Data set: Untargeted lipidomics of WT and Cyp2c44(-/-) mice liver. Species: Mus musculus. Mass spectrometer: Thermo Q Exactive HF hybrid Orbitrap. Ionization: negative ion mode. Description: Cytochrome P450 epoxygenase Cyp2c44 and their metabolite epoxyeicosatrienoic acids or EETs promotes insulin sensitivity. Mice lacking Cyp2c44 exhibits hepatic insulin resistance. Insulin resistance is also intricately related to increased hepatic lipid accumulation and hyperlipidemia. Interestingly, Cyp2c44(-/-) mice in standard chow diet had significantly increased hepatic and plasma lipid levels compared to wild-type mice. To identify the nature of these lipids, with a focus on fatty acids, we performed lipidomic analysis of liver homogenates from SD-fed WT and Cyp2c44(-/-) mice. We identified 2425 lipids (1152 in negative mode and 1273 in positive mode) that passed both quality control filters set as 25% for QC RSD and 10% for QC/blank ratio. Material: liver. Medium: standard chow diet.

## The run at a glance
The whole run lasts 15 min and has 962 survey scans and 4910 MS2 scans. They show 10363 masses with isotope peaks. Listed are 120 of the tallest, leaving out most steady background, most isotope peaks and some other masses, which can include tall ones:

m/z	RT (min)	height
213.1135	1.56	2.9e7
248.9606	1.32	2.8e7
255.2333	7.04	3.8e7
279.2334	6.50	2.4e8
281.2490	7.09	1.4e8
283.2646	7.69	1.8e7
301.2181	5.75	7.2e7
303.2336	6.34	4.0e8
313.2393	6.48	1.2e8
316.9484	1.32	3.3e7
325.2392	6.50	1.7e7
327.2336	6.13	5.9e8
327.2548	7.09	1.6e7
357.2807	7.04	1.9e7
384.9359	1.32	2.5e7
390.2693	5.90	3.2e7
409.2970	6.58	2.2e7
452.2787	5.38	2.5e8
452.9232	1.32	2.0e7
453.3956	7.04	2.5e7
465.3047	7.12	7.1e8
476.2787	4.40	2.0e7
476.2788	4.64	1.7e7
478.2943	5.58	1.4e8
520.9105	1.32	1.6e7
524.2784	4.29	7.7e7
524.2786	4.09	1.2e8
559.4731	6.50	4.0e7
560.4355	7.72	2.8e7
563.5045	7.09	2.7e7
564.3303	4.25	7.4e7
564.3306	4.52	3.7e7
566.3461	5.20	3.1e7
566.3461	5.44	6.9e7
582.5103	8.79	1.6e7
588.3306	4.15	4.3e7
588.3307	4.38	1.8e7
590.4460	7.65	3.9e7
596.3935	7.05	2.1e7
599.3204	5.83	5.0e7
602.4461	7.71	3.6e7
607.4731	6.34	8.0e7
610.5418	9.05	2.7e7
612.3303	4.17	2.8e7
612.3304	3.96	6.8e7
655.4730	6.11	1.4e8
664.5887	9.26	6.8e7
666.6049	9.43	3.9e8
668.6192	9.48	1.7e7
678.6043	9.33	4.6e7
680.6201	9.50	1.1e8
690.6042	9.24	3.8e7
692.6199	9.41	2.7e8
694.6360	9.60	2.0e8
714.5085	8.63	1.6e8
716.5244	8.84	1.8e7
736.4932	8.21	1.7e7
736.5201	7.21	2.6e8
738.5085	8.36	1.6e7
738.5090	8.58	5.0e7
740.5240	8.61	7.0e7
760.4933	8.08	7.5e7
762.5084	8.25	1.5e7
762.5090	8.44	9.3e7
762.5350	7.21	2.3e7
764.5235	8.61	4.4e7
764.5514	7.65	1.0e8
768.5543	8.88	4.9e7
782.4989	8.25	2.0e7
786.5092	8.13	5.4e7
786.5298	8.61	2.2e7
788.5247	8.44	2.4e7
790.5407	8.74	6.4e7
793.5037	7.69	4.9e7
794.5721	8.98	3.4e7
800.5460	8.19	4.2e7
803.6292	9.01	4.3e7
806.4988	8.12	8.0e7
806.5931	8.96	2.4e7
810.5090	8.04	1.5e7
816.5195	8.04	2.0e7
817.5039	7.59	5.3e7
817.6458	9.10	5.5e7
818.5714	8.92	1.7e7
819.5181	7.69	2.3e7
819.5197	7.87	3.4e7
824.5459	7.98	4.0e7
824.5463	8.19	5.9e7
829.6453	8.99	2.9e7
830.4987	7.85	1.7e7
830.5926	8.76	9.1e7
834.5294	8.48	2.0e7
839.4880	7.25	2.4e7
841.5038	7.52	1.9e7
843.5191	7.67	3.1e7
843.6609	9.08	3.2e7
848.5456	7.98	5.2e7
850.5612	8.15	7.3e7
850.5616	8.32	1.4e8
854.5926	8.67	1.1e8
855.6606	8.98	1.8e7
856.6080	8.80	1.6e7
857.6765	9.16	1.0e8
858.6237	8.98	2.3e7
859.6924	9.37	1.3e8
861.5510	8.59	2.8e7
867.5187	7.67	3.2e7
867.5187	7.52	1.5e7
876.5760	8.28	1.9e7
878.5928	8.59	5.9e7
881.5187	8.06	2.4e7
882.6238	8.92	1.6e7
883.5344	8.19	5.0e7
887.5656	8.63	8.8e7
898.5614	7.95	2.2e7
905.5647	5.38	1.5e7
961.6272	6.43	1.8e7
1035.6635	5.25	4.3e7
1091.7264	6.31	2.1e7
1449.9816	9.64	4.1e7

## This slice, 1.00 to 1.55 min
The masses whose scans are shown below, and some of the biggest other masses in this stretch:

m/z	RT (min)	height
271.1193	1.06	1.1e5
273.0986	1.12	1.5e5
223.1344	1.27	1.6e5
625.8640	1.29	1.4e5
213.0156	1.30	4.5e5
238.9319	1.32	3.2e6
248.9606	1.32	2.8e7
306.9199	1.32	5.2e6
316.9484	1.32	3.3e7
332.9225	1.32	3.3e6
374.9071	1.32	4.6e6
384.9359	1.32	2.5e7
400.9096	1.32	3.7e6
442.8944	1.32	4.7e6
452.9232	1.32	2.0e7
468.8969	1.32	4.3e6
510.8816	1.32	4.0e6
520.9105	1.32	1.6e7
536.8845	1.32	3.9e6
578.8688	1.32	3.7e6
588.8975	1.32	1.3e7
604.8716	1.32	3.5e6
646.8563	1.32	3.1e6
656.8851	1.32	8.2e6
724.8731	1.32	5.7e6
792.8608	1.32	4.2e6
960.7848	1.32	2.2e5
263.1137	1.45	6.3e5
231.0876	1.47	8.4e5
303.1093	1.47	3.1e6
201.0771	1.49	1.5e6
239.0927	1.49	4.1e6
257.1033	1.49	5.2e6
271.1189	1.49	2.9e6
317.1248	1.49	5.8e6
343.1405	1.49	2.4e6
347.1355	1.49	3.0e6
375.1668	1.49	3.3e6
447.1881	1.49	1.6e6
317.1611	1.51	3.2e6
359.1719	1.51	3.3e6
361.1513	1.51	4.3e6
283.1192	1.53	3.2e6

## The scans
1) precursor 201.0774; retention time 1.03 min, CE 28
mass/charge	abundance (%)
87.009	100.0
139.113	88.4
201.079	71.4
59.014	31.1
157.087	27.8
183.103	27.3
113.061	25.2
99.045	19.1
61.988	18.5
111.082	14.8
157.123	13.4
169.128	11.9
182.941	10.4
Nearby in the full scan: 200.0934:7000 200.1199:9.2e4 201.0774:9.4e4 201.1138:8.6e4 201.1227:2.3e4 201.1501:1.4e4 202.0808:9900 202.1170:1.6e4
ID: Best ion formula, uncertain: C9H13O5-. The call may need more than this one scan. (p = 0.71) The spectrum may be mixed.

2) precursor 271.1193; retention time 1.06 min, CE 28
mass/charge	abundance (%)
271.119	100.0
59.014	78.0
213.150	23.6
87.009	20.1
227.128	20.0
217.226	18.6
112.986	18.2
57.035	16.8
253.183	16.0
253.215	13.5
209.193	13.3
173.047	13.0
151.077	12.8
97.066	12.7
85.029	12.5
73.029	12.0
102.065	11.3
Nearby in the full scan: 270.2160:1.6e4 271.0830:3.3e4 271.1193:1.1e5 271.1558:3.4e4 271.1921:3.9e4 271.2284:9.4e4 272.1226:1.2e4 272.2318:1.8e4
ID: Peaks explained: 227.128 C12H19O4-, 87.009 C3H3O3-, 59.014 C2H3O2-, 57.035 C3H5O-. The ion is C13H19O6-. (p = 0.98)

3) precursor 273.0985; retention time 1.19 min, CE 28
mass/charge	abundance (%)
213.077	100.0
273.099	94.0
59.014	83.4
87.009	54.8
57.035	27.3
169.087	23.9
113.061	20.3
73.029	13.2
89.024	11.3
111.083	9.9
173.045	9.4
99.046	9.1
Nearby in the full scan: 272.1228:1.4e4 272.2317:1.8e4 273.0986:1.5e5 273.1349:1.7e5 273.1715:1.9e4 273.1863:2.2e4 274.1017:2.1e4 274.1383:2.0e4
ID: The ion is C12H17O7-. (p = 0.99)

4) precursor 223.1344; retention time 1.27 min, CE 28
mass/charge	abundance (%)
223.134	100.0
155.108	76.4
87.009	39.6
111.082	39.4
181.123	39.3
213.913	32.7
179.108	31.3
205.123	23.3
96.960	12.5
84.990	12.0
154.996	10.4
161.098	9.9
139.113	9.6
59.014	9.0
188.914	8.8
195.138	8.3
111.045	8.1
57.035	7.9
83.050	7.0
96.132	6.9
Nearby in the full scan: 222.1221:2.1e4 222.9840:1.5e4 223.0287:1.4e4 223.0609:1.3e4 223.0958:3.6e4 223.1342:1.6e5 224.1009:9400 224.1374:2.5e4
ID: The ion is C13H19O3-. (p = 0.99)

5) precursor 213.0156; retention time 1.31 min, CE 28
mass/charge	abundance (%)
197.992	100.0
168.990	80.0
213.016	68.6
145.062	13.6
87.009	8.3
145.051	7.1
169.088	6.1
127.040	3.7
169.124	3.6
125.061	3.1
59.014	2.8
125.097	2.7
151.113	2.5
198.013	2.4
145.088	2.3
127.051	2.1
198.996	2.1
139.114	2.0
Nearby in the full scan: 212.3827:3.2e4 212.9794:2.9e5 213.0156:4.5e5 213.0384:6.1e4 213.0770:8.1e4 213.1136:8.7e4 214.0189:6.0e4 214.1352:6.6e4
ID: Best ion formula, uncertain: C7H5N2O6-. The call may need more than this one scan. (p = 0.81) The spectrum may be mixed.

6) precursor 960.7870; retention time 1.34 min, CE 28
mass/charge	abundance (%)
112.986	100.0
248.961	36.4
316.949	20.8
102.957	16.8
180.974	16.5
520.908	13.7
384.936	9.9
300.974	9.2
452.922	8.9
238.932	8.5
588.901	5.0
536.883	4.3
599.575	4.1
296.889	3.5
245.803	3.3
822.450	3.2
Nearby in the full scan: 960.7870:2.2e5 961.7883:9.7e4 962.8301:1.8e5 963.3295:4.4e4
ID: Likely salt cluster ion: C14H10O24F6Na9K2-. (p = 0.71)

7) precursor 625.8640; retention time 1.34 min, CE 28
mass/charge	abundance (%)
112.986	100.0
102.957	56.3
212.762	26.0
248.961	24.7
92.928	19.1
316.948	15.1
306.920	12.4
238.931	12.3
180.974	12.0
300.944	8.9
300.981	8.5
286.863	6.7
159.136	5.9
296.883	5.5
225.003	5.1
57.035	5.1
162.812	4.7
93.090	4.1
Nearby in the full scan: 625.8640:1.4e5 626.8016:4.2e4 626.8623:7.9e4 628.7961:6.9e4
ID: Likely inorganic or metal-containing ion. (p = 0.80)

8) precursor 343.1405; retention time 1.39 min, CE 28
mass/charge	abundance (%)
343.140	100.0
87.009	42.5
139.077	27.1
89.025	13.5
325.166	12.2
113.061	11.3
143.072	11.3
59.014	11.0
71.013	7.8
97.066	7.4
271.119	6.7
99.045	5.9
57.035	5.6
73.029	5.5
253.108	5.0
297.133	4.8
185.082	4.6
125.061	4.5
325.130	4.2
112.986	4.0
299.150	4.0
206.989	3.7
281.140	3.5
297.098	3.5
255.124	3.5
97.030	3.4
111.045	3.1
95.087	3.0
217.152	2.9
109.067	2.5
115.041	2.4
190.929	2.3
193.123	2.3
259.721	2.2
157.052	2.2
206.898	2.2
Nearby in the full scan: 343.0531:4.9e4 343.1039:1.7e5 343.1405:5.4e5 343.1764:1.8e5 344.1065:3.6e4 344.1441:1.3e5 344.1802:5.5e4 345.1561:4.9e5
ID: The ion is C16H23O8-. (p = 0.93)

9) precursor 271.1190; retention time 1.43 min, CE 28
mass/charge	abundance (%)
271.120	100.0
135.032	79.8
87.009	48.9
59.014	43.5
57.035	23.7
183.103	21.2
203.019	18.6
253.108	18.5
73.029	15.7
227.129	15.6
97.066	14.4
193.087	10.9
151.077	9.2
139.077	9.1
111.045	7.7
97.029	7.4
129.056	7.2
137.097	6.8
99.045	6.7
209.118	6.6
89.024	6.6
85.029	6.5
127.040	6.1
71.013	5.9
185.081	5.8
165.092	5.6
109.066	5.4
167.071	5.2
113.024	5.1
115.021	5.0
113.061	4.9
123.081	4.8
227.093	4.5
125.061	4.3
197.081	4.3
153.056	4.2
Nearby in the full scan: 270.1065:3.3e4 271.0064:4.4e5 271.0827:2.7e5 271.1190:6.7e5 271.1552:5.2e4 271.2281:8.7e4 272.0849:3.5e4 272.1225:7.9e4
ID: Fragment formulas: 183.103 C10H15O3-, 87.009 C3H3O3-, 59.014 C2H3O2-, 57.035 C3H5O-. The ion is C13H19O6-. (p = 0.99) The spectrum may be mixed.

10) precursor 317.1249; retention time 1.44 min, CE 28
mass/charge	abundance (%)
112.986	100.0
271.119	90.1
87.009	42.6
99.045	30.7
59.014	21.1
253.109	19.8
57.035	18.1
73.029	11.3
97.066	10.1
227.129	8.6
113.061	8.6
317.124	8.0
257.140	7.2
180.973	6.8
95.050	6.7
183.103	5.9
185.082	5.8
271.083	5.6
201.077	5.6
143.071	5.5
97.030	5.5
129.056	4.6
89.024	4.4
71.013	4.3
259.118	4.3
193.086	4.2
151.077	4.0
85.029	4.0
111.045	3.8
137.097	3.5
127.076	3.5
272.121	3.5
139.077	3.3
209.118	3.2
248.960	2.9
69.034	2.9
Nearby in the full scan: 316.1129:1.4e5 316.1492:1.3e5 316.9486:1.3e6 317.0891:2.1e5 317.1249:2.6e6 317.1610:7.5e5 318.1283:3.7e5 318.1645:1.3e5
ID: Neutral losses: CH2O2 to 271.119, CH2O2 + H2O to 253.109. The ion is C14H21O8-. This ion alone may not settle the call. (p = 0.97)

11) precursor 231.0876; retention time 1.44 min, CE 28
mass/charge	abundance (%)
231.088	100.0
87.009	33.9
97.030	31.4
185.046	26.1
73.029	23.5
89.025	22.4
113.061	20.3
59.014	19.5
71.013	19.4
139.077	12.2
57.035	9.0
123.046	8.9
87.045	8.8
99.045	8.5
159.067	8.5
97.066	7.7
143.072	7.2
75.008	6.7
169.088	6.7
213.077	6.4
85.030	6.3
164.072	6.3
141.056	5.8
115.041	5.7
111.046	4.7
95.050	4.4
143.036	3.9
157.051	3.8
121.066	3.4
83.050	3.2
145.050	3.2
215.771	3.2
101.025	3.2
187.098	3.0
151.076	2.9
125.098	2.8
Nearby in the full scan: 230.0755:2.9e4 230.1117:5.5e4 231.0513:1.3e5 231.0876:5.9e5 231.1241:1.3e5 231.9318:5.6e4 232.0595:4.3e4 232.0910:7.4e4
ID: The ion is C10H15O6-. (p = 1.00)

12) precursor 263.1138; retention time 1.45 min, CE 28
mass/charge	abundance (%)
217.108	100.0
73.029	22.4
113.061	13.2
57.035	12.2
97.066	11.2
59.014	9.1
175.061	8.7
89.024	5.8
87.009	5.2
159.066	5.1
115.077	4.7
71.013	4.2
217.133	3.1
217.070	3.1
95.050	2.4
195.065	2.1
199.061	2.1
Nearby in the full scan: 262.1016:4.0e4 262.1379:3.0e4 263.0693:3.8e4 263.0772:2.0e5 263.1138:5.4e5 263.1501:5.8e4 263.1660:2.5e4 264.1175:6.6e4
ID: Assigned ions: 217.108 C10H17O5-, 113.061 C6H9O2-, 97.066 C6H9O-, 73.029 C3H5O2-, 59.014 C2H3O2-, 57.035 C3H5O-. The ion is C11H19O7-. (p = 1.00)

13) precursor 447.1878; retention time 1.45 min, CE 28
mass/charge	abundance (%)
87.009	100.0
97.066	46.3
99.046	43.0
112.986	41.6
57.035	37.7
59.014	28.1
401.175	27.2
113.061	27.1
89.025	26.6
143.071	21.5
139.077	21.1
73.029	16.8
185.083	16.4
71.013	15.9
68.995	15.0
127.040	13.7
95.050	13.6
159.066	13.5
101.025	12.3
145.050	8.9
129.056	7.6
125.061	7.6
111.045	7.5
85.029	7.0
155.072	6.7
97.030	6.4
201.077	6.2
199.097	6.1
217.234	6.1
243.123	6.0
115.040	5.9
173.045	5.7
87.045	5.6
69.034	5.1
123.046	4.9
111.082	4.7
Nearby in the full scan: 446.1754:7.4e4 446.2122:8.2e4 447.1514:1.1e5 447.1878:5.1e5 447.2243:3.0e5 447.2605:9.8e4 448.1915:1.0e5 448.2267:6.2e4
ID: Assigned ions: 97.066 C6H9O-, 87.009 C3H3O3-. Best ion formula, uncertain: C20H31O11-. (p = 0.90) The spectrum may be mixed.

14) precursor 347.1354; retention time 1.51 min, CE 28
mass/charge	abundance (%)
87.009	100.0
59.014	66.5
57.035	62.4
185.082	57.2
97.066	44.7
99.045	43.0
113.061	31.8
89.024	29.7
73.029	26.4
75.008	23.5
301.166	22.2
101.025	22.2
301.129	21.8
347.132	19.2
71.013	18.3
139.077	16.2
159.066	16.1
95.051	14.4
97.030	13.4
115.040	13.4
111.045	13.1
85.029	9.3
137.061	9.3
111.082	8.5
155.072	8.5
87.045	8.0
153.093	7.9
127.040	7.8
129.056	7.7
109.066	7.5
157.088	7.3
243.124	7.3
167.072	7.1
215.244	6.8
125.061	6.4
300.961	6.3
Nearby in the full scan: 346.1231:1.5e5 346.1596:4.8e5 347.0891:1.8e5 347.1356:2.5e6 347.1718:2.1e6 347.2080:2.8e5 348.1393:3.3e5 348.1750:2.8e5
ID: Fragments: 185.082 C9H13O4-, 99.045 C5H7O2-, 97.066 C6H9O-, 87.009 C3H3O3-, 59.014 C2H3O2-, 57.035 C3H5O-. The ion is C15H23O9-. (p = 0.97)

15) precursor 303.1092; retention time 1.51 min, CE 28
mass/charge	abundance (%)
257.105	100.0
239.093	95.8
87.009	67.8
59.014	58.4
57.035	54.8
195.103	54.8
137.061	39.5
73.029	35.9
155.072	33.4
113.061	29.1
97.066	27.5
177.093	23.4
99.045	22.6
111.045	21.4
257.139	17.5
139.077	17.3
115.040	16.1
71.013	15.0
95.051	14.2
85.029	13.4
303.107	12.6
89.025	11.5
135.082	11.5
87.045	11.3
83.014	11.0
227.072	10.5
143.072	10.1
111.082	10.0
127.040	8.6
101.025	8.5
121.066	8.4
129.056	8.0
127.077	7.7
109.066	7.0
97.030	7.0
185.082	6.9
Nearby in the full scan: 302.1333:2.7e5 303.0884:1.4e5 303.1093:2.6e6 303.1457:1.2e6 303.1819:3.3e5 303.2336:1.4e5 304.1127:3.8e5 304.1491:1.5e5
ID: Appears at about the same time as scan 10, and the two masses fit one molecule, C12H18O6, as [M+CH3COO]- there and [M+HCOO]- here. The ion is then C13H19O8-.

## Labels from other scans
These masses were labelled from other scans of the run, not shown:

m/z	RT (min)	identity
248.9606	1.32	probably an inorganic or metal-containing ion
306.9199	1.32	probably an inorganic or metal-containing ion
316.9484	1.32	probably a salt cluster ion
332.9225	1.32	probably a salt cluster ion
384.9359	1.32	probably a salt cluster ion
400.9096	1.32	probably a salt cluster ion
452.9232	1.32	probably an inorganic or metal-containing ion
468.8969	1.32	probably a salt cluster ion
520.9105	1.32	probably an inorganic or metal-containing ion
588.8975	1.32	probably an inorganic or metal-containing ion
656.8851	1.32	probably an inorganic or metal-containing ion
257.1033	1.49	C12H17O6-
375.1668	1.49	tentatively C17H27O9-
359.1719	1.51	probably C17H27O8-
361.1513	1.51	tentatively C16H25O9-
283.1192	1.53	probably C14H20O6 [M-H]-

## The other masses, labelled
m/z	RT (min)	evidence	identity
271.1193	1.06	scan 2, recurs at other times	C13H19O6- (perhaps background, or a peak's tail)
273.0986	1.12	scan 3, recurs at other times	C12H17O7- (perhaps background, or a peak's tail)
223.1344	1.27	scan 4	C13H19O3-
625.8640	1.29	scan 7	probably an inorganic or metal-containing ion
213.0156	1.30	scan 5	tentatively C7H5N2O6- (the spectrum may be mixed)
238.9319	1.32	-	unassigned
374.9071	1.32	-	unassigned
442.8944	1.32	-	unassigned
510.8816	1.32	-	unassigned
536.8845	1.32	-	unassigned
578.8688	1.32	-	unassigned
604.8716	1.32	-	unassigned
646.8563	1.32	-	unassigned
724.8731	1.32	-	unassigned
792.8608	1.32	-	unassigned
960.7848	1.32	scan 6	probably a salt cluster ion
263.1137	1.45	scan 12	C11H19O7-
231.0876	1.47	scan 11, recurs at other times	C10H15O6- (perhaps background, or a peak's tail)
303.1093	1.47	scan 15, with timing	probably [M+HCOO]- of the molecule that gives 257.1033 (C12H18O6)
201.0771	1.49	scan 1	tentatively C9H13O5- (the spectrum may be mixed)
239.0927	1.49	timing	probably [M-H-H2O]- of the molecule that gives 257.1033 (C12H18O6)
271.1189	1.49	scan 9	C13H19O6- (the spectrum may be mixed)
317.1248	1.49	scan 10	probably C14H21O8-
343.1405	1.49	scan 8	C16H23O8-
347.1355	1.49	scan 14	C15H23O9-
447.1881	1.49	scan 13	tentatively C20H31O11- (the spectrum may be mixed)
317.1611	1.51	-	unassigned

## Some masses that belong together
- At 1.49 min, 3 masses probably come from one molecule, C12H18O6: 257.1033 [M-H]-, 303.1093 [M+HCOO]- and 239.0927 [M-H-H2O]-.